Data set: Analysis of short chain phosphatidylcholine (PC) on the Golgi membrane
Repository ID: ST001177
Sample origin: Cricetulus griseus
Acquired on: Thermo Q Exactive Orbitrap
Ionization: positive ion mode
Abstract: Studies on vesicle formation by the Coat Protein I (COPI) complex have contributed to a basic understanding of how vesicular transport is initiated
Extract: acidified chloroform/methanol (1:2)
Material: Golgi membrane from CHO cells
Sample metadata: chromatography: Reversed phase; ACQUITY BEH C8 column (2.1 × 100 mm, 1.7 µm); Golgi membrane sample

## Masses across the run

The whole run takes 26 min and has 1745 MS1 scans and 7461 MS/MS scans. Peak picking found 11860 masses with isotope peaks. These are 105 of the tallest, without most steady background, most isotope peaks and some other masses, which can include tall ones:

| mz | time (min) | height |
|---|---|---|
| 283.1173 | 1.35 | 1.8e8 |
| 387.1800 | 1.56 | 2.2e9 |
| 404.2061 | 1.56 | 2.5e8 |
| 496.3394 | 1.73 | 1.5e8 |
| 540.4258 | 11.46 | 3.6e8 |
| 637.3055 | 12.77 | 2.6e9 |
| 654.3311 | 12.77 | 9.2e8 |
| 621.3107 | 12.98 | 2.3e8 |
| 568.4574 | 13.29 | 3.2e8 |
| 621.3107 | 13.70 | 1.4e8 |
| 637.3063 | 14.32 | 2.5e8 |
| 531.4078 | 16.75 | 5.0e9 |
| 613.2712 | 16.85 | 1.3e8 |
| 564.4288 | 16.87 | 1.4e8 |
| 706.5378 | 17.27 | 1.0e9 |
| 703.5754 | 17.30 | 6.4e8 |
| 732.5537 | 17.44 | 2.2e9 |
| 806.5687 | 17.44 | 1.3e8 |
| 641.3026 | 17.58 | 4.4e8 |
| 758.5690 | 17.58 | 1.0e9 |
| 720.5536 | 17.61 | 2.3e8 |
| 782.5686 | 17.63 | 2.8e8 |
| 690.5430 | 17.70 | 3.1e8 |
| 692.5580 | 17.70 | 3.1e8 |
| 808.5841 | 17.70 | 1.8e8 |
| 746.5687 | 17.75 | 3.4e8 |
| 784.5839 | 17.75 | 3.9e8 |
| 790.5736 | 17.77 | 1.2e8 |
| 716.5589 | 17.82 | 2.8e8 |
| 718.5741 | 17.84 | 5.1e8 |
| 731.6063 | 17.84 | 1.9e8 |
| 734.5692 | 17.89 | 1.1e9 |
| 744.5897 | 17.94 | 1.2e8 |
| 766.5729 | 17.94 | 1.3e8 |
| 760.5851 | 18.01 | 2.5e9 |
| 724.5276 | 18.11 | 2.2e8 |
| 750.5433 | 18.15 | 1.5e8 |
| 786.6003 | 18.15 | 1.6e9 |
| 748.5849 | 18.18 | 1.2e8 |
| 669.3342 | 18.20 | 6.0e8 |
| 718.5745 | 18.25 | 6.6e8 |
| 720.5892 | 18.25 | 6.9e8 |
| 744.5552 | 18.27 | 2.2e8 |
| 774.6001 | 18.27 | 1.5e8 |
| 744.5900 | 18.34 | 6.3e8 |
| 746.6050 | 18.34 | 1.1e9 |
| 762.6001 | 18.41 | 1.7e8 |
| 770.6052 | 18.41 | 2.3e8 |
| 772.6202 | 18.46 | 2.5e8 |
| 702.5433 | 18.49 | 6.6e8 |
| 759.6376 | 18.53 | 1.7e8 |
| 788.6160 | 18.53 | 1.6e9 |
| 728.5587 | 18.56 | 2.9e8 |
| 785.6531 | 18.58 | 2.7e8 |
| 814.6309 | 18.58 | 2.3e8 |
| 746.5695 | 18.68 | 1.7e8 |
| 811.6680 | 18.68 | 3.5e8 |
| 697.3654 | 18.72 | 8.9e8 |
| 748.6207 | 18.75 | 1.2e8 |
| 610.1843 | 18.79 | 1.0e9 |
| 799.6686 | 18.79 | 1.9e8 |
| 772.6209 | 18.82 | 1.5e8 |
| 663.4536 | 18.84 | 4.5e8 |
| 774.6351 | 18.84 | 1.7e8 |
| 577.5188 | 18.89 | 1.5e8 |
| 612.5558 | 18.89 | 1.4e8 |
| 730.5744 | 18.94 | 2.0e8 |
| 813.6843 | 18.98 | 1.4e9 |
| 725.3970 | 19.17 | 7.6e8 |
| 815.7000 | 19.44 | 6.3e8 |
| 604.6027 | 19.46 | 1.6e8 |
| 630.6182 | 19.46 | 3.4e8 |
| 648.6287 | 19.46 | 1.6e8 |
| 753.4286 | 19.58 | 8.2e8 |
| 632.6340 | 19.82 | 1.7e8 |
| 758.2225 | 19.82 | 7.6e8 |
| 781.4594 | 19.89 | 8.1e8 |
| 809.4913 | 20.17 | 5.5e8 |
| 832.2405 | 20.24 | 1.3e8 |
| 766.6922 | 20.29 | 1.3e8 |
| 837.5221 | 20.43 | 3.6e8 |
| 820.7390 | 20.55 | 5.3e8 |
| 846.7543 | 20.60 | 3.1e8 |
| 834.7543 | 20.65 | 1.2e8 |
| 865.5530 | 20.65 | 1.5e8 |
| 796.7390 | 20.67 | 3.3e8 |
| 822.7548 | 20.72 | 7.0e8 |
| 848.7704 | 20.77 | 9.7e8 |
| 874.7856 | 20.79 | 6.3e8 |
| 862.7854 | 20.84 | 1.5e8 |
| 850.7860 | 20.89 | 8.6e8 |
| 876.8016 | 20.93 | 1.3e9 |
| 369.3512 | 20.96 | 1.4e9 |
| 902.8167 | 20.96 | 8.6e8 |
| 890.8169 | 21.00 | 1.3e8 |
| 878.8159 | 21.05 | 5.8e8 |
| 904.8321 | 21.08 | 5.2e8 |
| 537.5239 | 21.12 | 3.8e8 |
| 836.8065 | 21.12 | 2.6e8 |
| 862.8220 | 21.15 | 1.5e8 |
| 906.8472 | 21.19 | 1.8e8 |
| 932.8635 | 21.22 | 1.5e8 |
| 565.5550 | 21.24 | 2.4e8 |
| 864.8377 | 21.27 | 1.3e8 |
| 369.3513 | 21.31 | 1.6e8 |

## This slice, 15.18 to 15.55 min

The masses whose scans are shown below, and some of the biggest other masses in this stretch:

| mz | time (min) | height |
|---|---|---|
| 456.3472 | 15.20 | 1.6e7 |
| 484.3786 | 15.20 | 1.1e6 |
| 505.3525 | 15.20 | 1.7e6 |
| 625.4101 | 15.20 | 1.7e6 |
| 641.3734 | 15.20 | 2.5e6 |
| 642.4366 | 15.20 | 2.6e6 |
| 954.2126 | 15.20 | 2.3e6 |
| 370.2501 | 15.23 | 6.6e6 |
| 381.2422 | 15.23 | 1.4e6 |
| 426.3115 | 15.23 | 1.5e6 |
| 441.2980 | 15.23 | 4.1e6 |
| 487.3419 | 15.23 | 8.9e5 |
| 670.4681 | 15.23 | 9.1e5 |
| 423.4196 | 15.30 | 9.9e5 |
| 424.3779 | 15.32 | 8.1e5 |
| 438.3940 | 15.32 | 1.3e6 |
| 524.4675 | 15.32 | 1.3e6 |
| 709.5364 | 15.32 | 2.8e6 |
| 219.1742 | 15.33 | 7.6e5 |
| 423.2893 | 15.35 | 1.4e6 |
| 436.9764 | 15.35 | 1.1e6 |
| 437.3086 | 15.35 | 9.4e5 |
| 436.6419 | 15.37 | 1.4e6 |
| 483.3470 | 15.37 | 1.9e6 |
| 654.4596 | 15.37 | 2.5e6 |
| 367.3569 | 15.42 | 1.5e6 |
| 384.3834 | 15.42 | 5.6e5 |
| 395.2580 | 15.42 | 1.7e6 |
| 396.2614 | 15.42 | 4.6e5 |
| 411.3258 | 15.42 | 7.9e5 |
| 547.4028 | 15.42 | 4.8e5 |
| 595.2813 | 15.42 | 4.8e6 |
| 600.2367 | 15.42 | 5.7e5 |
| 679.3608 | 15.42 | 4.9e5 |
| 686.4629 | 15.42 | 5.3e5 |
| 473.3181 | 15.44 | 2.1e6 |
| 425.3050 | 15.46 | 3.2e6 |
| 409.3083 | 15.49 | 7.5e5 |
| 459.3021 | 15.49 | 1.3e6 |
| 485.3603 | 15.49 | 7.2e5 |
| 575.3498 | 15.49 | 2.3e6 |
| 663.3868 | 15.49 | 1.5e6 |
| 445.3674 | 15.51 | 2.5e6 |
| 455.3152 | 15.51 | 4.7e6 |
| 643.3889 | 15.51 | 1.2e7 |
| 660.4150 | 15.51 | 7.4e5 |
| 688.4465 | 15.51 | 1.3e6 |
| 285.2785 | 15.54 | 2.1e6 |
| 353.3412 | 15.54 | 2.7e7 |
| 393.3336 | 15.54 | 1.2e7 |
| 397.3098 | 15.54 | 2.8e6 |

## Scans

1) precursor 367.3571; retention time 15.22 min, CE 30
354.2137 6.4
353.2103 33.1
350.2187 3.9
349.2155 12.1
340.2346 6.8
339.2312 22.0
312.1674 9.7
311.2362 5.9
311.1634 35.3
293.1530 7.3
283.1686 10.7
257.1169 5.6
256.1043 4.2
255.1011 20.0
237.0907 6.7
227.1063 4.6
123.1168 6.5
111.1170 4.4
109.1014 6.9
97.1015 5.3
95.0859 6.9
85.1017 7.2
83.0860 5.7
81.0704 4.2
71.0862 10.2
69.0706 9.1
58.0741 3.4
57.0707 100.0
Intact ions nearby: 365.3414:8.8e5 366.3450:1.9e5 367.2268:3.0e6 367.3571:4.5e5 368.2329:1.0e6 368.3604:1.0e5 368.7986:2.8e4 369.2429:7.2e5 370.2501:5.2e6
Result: Likely formula C24H46O2 ([M+H]+, ion C24H47O2+). The spectrum may be mixed.

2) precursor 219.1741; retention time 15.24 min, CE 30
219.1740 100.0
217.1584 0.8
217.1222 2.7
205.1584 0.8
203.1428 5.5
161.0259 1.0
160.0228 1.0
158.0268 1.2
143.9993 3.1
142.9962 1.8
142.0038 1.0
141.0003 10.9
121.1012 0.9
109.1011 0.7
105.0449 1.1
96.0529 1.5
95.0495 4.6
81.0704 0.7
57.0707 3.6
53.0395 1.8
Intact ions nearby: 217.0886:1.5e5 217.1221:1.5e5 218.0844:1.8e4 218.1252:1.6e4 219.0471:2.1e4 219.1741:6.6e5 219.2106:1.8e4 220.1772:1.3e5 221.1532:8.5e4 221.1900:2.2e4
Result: Tentative composition C15H23O+.

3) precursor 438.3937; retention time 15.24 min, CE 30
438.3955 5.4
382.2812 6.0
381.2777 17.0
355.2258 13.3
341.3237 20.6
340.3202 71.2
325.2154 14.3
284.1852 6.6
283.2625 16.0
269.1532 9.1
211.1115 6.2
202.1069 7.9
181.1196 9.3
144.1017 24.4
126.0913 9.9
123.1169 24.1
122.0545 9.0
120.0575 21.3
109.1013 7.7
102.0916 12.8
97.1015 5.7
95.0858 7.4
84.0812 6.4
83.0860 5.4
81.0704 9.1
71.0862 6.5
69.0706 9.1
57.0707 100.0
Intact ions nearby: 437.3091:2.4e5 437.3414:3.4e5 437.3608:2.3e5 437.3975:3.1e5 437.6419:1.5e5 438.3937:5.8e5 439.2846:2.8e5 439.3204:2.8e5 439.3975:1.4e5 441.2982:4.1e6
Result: Tentative composition C27H52NO3+.
Peak assignments:
  m/z 57.0707 C4H9+
  m/z 69.0706 C5H9+
  m/z 71.0862 C5H11+
  m/z 81.0704 C6H9+
  m/z 83.0860 C6H11+
  m/z 84.0812 C5H10N+
  m/z 95.0858 C7H11+
  m/z 97.1015 C7H13+
  m/z 102.0916 C5H12NO+
  m/z 109.1013 C8H13+
  m/z 120.0575 C8H8O+•
  m/z 126.0913 C7H12NO+
  m/z 144.1017 C7H14NO2+
  m/z 438.3955 C27H52NO3+ (precursor)

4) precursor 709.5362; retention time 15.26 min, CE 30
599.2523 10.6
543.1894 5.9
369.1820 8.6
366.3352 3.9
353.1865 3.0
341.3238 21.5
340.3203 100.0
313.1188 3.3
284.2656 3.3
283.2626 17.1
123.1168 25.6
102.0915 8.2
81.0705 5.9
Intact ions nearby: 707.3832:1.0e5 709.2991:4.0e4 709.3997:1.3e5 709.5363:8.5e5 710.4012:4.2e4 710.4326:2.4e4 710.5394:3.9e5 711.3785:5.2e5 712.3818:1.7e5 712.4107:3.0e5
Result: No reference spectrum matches. Formula: undetermined. By mass alone: 102.0915 C5H12NO+, 81.0705 C6H9+.

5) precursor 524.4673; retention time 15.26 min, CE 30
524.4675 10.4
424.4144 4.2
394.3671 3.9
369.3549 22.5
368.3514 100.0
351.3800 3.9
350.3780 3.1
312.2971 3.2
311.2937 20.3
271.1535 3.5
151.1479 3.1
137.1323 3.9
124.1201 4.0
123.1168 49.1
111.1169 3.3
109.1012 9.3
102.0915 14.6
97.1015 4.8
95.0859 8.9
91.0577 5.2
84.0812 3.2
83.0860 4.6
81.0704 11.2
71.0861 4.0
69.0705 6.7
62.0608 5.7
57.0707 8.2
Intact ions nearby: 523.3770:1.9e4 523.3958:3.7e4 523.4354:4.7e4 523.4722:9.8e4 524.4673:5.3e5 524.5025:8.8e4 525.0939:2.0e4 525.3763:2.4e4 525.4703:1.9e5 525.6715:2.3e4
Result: Tentative composition C32H62NO4+.

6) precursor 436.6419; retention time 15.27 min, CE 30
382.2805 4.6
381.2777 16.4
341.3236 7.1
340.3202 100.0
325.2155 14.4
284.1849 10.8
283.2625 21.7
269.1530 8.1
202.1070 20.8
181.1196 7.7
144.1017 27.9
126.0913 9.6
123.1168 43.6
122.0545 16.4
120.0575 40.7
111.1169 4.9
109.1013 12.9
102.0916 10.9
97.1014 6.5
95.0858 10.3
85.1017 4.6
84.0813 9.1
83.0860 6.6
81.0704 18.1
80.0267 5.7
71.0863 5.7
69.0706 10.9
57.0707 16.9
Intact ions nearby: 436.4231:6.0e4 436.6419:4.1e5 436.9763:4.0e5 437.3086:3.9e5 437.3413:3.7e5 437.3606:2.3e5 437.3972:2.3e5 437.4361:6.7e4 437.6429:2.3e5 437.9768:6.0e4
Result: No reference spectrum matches. Formula: undetermined. By mass alone: 126.0913 C7H12NO+, 109.1013 C8H13+, 102.0916 C5H12NO+, 97.1014 C7H13+, 95.0858 C7H11+, 84.0813 C5H10N+, 83.0860 C6H11+, 81.0704 C6H9+, 71.0863 C5H11+, 69.0706 C5H9+. The spectrum may be mixed.

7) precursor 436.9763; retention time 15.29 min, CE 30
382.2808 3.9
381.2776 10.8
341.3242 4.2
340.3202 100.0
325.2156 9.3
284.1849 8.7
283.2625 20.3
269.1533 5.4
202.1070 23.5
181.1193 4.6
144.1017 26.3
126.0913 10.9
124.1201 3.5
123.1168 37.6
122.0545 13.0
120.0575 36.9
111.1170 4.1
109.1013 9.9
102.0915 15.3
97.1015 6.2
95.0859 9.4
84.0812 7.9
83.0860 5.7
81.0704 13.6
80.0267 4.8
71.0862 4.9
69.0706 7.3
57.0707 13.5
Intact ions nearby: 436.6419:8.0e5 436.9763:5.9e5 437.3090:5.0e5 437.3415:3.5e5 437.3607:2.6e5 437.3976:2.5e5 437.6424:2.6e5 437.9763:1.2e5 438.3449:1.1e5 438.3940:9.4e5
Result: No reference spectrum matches. Formula: undetermined. By mass alone: 126.0913 C7H12NO+, 109.1013 C8H13+, 102.0915 C5H12NO+, 97.1015 C7H13+, 95.0859 C7H11+, 84.0812 C5H10N+, 83.0860 C6H11+, 81.0704 C6H9+, 69.0706 C5H9+. The spectrum may be mixed.

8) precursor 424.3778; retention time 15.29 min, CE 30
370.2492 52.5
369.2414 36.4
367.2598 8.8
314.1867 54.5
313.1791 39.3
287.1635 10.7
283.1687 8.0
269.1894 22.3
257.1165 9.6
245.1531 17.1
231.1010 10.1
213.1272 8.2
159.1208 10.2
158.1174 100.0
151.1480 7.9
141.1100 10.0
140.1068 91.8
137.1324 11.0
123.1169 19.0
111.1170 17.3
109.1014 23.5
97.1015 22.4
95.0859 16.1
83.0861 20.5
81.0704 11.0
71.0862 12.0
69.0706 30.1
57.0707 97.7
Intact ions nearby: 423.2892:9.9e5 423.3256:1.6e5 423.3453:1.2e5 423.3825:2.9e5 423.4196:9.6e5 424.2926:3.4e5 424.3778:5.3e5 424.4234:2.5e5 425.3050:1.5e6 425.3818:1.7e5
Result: Tentative composition C26H50NO3+. The spectrum may be mixed.
Peak assignments:
  m/z 57.0707 C4H9+
  m/z 69.0706 C5H9+
  m/z 71.0862 C5H11+
  m/z 81.0704 C6H9+
  m/z 83.0861 C6H11+
  m/z 95.0859 C7H11+
  m/z 97.1015 C7H13+
  m/z 109.1014 C8H13+
  m/z 111.1170 C8H15+
  m/z 137.1324 C10H17+
  m/z 151.1480 C11H19+
  m/z 158.1174 C8H16NO2+

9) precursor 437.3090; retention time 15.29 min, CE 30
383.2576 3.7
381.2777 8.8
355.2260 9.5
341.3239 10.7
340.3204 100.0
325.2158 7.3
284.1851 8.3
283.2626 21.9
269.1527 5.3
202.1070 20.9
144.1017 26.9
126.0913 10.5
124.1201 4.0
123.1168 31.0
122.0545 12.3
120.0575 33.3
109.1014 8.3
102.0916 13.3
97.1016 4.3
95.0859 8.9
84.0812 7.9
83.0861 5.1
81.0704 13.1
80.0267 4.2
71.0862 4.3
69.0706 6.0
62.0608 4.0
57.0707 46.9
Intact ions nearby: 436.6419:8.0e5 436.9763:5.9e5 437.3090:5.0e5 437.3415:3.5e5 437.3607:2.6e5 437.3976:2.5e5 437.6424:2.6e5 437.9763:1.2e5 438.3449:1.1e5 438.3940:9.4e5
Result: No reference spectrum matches. Formula: undetermined. By mass alone: 126.0913 C7H12NO+, 109.1014 C8H13+, 102.0916 C5H12NO+, 95.0859 C7H11+, 84.0812 C5H10N+, 83.0861 C6H11+, 81.0704 C6H9+, 69.0706 C5H9+. The spectrum may be mixed.

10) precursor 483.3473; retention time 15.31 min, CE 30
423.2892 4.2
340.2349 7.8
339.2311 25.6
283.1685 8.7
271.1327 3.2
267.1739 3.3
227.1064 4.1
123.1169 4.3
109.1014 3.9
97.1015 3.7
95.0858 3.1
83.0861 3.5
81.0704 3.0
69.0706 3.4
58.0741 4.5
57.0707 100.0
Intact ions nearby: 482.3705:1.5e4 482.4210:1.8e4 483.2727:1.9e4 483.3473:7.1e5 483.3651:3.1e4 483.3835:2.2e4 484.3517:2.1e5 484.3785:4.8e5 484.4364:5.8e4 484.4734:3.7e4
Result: Tentative composition C31H47O4+.
Peak assignments:
  m/z 57.0707 C4H9+
  m/z 227.1064 C15H15O2+
  m/z 423.2892 C28H39O3+ loss of C3H8O

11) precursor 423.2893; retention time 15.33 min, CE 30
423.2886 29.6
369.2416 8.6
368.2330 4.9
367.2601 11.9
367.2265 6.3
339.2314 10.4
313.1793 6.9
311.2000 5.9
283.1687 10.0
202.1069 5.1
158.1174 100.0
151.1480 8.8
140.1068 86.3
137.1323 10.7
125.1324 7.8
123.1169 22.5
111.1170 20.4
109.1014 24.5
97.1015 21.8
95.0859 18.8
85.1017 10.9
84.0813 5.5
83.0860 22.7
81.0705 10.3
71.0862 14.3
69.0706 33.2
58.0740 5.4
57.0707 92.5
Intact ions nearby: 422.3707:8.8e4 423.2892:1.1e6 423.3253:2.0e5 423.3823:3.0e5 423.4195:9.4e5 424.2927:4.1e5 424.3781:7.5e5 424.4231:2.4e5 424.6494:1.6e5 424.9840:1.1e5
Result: Tentative composition C28H39O3+. The spectrum may be mixed.
Peak assignments:
  m/z 57.0707 C4H9+
  m/z 69.0706 C5H9+
  m/z 71.0862 C5H11+
  m/z 81.0705 C6H9+
  m/z 83.0860 C6H11+
  m/z 85.1017 C6H13+
  m/z 95.0859 C7H11+
  m/z 97.1015 C7H13+
  m/z 109.1014 C8H13+
  m/z 111.1170 C8H15+
  m/z 125.1324 C9H17+
  m/z 137.1323 C10H17+
  m/z 151.1480 C11H19+
  m/z 311.2000 C21H27O2+
  m/z 313.1793 C20H25O3+
  m/z 339.2314 C23H31O2+ loss of C5H8O
  m/z 367.2265 C24H31O3+ loss of C4H8
  m/z 423.2886 C28H39O3+ (precursor)

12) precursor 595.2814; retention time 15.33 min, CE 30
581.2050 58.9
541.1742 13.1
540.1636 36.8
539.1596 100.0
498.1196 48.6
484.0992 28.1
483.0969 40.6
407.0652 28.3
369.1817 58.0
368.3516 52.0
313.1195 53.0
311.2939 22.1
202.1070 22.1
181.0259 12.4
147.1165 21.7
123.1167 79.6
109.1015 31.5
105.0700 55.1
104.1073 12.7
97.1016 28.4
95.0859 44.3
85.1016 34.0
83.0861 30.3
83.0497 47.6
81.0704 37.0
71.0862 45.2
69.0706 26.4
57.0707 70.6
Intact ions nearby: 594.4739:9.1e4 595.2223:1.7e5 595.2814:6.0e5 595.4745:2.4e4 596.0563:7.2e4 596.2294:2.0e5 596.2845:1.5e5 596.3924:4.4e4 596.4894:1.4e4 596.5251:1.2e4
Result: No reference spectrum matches. Formula: undetermined. By mass alone: 147.1165 C11H15+, 109.1015 C8H13+, 105.0700 C8H9+, 104.1073 C5H14NO+, 97.1016 C7H13+, 95.0859 C7H11+, 85.1016 C6H13+, 83.0861 C6H11+, 83.0497 C5H7O+, 81.0704 C6H9+, 71.0862 C5H11+, 69.0706 C5H9+.

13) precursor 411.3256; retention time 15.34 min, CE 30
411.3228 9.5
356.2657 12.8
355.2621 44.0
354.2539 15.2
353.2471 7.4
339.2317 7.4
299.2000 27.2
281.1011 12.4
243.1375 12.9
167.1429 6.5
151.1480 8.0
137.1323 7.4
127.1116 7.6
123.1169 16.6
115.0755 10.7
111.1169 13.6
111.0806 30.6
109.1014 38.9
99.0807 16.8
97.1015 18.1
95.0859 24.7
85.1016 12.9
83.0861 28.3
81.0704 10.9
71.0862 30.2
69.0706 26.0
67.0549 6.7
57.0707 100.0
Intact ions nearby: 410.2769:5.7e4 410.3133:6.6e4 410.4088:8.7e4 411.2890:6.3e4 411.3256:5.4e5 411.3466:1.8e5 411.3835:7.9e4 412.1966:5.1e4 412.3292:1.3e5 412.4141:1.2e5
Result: Tentative composition C28H43O2+.
Peak assignments:
  m/z 57.0707 C4H9+
  m/z 67.0549 C5H7+
  m/z 69.0706 C5H9+
  m/z 71.0862 C5H11+
  m/z 81.0704 C6H9+
  m/z 83.0861 C6H11+
  m/z 85.1016 C6H13+
  m/z 95.0859 C7H11+
  m/z 97.1015 C7H13+
  m/z 99.0807 C6H11O+
  m/z 109.1014 C8H13+
  m/z 111.0806 C7H11O+
  m/z 111.1169 C8H15+
  m/z 115.0755 C6H11O2+
  m/z 127.1116 C8H15O+
  m/z 137.1323 C10H17+
  m/z 151.1480 C11H19+
  m/z 167.1429 C11H19O+
  m/z 243.1375 C16H19O2+
  m/z 299.2000 C20H27O2+
  m/z 339.2317 C23H31O2+ loss of C5H12
  m/z 353.2471 C24H33O2+ loss of C4H10
  m/z 411.3228 C28H43O2+ (precursor)

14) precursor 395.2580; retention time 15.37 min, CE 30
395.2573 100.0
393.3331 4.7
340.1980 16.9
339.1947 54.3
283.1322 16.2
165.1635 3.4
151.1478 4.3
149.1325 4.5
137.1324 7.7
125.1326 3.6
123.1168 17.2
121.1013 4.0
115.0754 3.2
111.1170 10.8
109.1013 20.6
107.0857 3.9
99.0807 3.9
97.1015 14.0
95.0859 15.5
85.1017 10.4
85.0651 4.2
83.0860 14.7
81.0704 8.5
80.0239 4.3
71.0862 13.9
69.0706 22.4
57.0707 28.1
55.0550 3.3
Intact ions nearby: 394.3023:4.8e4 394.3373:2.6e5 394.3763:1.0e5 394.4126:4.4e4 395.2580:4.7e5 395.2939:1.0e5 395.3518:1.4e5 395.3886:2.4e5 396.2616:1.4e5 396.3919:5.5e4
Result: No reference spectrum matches. Formula: undetermined. By mass alone: 165.1635 C12H21+, 149.1325 C11H17+, 137.1324 C10H17+, 125.1326 C9H17+, 121.1013 C9H13+, 115.0754 C6H11O2+, 111.1170 C8H15+, 109.1013 C8H13+, 107.0857 C8H11+, 99.0807 C6H11O+, 97.1015 C7H13+, 95.0859 C7H11+, 85.1017 C6H13+, 85.0651 C5H9O+, 83.0860 C6H11+, 81.0704 C6H9+, 80.0239 C3H2N3+, 71.0862 C5H11+, 69.0706 C5H9+. The spectrum may be mixed.

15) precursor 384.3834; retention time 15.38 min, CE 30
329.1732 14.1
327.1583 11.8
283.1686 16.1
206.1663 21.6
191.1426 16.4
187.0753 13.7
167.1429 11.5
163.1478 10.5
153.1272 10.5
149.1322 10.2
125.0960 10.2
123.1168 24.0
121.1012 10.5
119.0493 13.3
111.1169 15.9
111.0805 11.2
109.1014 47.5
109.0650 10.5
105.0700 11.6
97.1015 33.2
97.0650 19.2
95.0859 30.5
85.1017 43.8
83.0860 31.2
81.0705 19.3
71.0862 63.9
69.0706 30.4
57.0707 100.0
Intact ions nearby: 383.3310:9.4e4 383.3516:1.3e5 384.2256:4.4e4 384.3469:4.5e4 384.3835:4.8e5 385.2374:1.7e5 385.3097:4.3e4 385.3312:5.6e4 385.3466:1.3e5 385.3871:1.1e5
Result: Comes out with scan 1, and together they fit one molecule, C24H46O2, as [M+H]+ there and [M+NH4]+ here. So this ion is probably C24H50NO2+.
Peak assignments:
  m/z 57.0707 C4H9+
  m/z 69.0706 C5H9+
  m/z 71.0862 C5H11+
  m/z 81.0705 C6H9+
  m/z 83.0860 C6H11+
  m/z 85.1017 C6H13+
  m/z 95.0859 C7H11+
  m/z 97.0650 C6H9O+
  m/z 97.1015 C7H13+
  m/z 105.0700 C8H9+
  m/z 109.0650 C7H9O+
  m/z 109.1014 C8H13+
  m/z 111.0805 C7H11O+
  m/z 111.1169 C8H15+
  m/z 121.1012 C9H13+
  m/z 125.0960 C8H13O+
  m/z 149.1322 C11H17+
  m/z 153.1272 C10H17O+
  m/z 163.1478 C12H19+
  m/z 167.1429 C11H19O+

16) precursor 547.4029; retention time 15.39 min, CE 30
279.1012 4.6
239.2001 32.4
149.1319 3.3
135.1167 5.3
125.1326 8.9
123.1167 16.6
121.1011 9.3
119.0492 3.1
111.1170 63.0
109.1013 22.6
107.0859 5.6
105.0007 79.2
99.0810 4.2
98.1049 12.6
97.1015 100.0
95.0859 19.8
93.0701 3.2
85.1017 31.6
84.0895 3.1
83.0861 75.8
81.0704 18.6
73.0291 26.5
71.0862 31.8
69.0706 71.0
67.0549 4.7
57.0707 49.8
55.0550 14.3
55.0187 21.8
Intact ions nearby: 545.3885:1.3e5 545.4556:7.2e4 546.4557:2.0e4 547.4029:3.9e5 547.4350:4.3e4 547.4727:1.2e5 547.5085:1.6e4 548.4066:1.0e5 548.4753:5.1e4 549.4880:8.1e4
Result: Likely formula C30H58O6S ([M+H]+, ion C30H59O6S+).
Candidates for C30H58O6S [M+H]+, with the chance of each:
  0.08 CCCCCCCCCCC(O)COC(=O)CCSCCC(=O)OCC(O)CCCCCCCCCC (in silico)
  0.03 O=C(CCSCCC(=O)OCCCCCCCCCCCCO)OCCCCCCCCCCCCO (in silico)
  0.89 not listed
Peak assignments:
  m/z 55.0187 C3H3O+
  m/z 55.0550 C4H7+
  m/z 57.0707 C4H9+
  m/z 67.0549 C5H7+
  m/z 69.0706 C5H9+
  m/z 71.0862 C5H11+
  m/z 73.0291 C3H5O2+
  m/z 81.0704 C6H9+
  m/z 83.0861 C6H11+
  m/z 85.1017 C6H13+
  m/z 95.0859 C7H11+
  m/z 97.1015 C7H13+
  m/z 99.0810 C6H11O+
  m/z 105.0007 C3H5O2S+
  m/z 107.0859 C8H11+
  m/z 109.1013 C8H13+
  m/z 111.1170 C8H15+
  m/z 121.1011 C9H13+
  m/z 125.1326 C9H17+
  m/z 135.1167 C10H15+
  m/z 239.2001 C15H27O2+

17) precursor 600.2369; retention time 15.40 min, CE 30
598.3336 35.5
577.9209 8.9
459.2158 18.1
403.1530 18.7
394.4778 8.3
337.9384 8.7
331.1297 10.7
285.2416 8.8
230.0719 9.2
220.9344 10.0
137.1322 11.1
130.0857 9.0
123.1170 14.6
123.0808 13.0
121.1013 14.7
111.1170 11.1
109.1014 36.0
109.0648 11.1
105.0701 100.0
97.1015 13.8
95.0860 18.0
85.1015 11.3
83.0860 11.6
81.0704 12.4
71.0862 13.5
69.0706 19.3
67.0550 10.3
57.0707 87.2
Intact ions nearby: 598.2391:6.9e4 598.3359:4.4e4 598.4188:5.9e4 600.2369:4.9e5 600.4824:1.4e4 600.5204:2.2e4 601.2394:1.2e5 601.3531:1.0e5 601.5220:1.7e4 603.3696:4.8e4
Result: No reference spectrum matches. Formula: undetermined. By mass alone: 137.1322 C10H17+, 123.0808 C8H11O+, 121.1013 C9H13+, 111.1170 C8H15+, 109.1014 C8H13+, 109.0648 C7H9O+, 105.0701 C8H9+, 97.1015 C7H13+, 95.0860 C7H11+, 85.1015 C6H13+, 83.0860 C6H11+, 81.0704 C6H9+, 71.0862 C5H11+, 69.0706 C5H9+.

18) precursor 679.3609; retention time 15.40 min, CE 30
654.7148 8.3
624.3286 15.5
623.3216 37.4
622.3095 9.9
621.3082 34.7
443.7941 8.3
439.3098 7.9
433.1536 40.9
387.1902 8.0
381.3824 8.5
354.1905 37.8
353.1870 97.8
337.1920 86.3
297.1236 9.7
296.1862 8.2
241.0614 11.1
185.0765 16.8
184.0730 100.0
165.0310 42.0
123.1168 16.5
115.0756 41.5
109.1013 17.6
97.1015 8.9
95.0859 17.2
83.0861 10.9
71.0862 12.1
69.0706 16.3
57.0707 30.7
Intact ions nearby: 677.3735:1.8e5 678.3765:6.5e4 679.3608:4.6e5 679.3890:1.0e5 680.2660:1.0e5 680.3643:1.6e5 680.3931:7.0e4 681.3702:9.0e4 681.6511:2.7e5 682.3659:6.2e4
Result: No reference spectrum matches. Formula: undetermined. By mass alone: 115.0756 C6H11O2+, 109.1013 C8H13+, 97.1015 C7H13+, 95.0859 C7H11+, 83.0861 C6H11+, 71.0862 C5H11+, 69.0706 C5H9+.

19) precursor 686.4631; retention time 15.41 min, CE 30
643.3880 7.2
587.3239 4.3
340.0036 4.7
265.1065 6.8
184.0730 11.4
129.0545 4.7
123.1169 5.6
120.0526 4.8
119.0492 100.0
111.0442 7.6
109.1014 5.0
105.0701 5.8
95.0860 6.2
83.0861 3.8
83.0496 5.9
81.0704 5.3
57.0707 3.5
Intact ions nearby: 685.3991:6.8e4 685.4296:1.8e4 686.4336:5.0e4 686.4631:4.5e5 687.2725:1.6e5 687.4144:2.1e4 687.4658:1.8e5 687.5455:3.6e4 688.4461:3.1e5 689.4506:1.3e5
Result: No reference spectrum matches. Formula candidates: C40H64NO8+, score 0.72. The first would be C40H63NO8 as [M+H]+. Assuming C40H64NO8+: fragments: 265.1065 C14H17O5+, 129.0545 C6H9O3+, 119.0492 C8H7O+, 111.0442 C6H7O2+, 109.1014 C8H13+, 105.0701 C8H9+, 95.0860 C7H11+, 83.0496 C5H7O+, 81.0704 C6H9+.

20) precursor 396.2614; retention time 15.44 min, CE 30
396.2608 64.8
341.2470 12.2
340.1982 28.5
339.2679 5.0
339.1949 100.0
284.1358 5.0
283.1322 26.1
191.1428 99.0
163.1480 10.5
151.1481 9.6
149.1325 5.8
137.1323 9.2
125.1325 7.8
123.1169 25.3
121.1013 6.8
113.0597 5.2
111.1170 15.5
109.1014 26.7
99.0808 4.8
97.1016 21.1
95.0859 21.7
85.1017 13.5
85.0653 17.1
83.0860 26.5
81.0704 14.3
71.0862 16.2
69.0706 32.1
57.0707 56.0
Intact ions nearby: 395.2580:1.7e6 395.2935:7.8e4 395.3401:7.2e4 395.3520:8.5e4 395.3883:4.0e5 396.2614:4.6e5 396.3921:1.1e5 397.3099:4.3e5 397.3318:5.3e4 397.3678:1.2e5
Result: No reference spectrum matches. Formula: undetermined. By mass alone: 163.1480 C12H19+, 151.1481 C11H19+, 149.1325 C11H17+, 137.1323 C10H17+, 125.1325 C9H17+, 121.1013 C9H13+, 113.0597 C6H9O2+, 111.1170 C8H15+, 109.1014 C8H13+, 97.1016 C7H13+, 95.0859 C7H11+, 85.1017 C6H13+, 85.0653 C5H9O+, 83.0860 C6H11+, 81.0704 C6H9+, 71.0862 C5H11+, 69.0706 C5H9+.

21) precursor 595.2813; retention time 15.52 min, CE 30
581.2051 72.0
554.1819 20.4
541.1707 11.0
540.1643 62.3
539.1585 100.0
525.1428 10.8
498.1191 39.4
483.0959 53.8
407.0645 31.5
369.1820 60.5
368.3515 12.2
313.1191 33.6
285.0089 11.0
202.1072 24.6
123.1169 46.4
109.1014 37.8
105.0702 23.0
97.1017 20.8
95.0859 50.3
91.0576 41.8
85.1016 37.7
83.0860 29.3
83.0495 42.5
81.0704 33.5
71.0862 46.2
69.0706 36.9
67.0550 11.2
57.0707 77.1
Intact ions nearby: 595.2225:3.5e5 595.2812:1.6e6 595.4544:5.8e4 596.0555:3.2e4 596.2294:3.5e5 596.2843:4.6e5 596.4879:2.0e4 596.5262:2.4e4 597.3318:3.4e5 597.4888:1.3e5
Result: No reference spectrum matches. Formula: undetermined. By mass alone: 109.1014 C8H13+, 105.0702 C8H9+, 97.1017 C7H13+, 95.0859 C7H11+, 85.1016 C6H13+, 83.0860 C6H11+, 83.0495 C5H7O+, 81.0704 C6H9+, 71.0862 C5H11+, 69.0706 C5H9+, 67.0550 C5H7+.

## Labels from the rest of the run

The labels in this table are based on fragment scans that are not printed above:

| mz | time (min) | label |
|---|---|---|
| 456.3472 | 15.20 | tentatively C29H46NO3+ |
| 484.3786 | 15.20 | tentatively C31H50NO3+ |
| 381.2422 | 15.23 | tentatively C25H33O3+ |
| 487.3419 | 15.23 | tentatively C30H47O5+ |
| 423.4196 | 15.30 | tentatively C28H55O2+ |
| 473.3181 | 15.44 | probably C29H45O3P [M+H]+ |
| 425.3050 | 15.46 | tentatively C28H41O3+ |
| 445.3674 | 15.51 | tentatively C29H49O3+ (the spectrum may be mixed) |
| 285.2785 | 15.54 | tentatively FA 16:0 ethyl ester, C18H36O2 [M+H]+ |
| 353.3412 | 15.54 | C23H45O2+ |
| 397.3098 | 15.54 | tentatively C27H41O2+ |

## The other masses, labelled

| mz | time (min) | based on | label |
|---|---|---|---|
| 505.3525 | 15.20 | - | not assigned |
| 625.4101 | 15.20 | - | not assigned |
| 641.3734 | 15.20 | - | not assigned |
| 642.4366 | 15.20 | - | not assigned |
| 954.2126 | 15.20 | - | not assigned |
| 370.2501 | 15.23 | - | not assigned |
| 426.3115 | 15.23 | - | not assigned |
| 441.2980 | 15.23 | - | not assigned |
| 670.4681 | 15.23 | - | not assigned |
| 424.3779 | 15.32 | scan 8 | tentatively C26H50NO3+ (the spectrum may be mixed) |
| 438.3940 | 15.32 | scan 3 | tentatively C27H52NO3+ |
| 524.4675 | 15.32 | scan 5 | tentatively C32H62NO4+ |
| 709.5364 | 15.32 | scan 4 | not assigned |
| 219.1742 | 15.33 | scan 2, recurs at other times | tentatively C15H23O+ (perhaps background, or a peak's tail) |
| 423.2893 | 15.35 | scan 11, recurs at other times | tentatively C28H39O3+ (the spectrum may be mixed) (perhaps background, or a peak's tail) |
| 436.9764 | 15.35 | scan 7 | not assigned |
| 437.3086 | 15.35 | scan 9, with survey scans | probably an isotope peak of 436.9764 |
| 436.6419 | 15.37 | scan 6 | not assigned |
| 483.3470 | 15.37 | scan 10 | tentatively C31H47O4+ |
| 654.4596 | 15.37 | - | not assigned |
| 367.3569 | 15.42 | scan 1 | probably C24H46O2 [M+H]+ (the spectrum may be mixed) |
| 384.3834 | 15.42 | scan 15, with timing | probably [M+NH4]+ of the molecule that gives 367.3569 (C24H46O2) |
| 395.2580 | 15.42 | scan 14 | not assigned |
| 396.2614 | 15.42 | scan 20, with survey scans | probably an isotope peak of 395.2580 |
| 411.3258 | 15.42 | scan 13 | tentatively C28H43O2+ |
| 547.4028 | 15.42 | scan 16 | probably C30H58O6S [M+H]+ |
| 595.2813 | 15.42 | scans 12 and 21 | not assigned |
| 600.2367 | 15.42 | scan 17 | not assigned |
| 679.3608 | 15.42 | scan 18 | not assigned |
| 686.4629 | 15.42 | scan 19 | not assigned |
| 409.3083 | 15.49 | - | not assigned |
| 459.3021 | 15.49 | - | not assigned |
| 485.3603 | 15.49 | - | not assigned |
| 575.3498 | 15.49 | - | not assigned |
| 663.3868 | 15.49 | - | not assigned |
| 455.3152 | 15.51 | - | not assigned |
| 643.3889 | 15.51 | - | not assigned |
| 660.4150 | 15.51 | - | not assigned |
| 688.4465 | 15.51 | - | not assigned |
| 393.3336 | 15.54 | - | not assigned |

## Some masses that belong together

- At 15.42 min, 2 masses probably come from one molecule, C24H46O2: 367.3569 [M+H]+ and 384.3834 [M+NH4]+.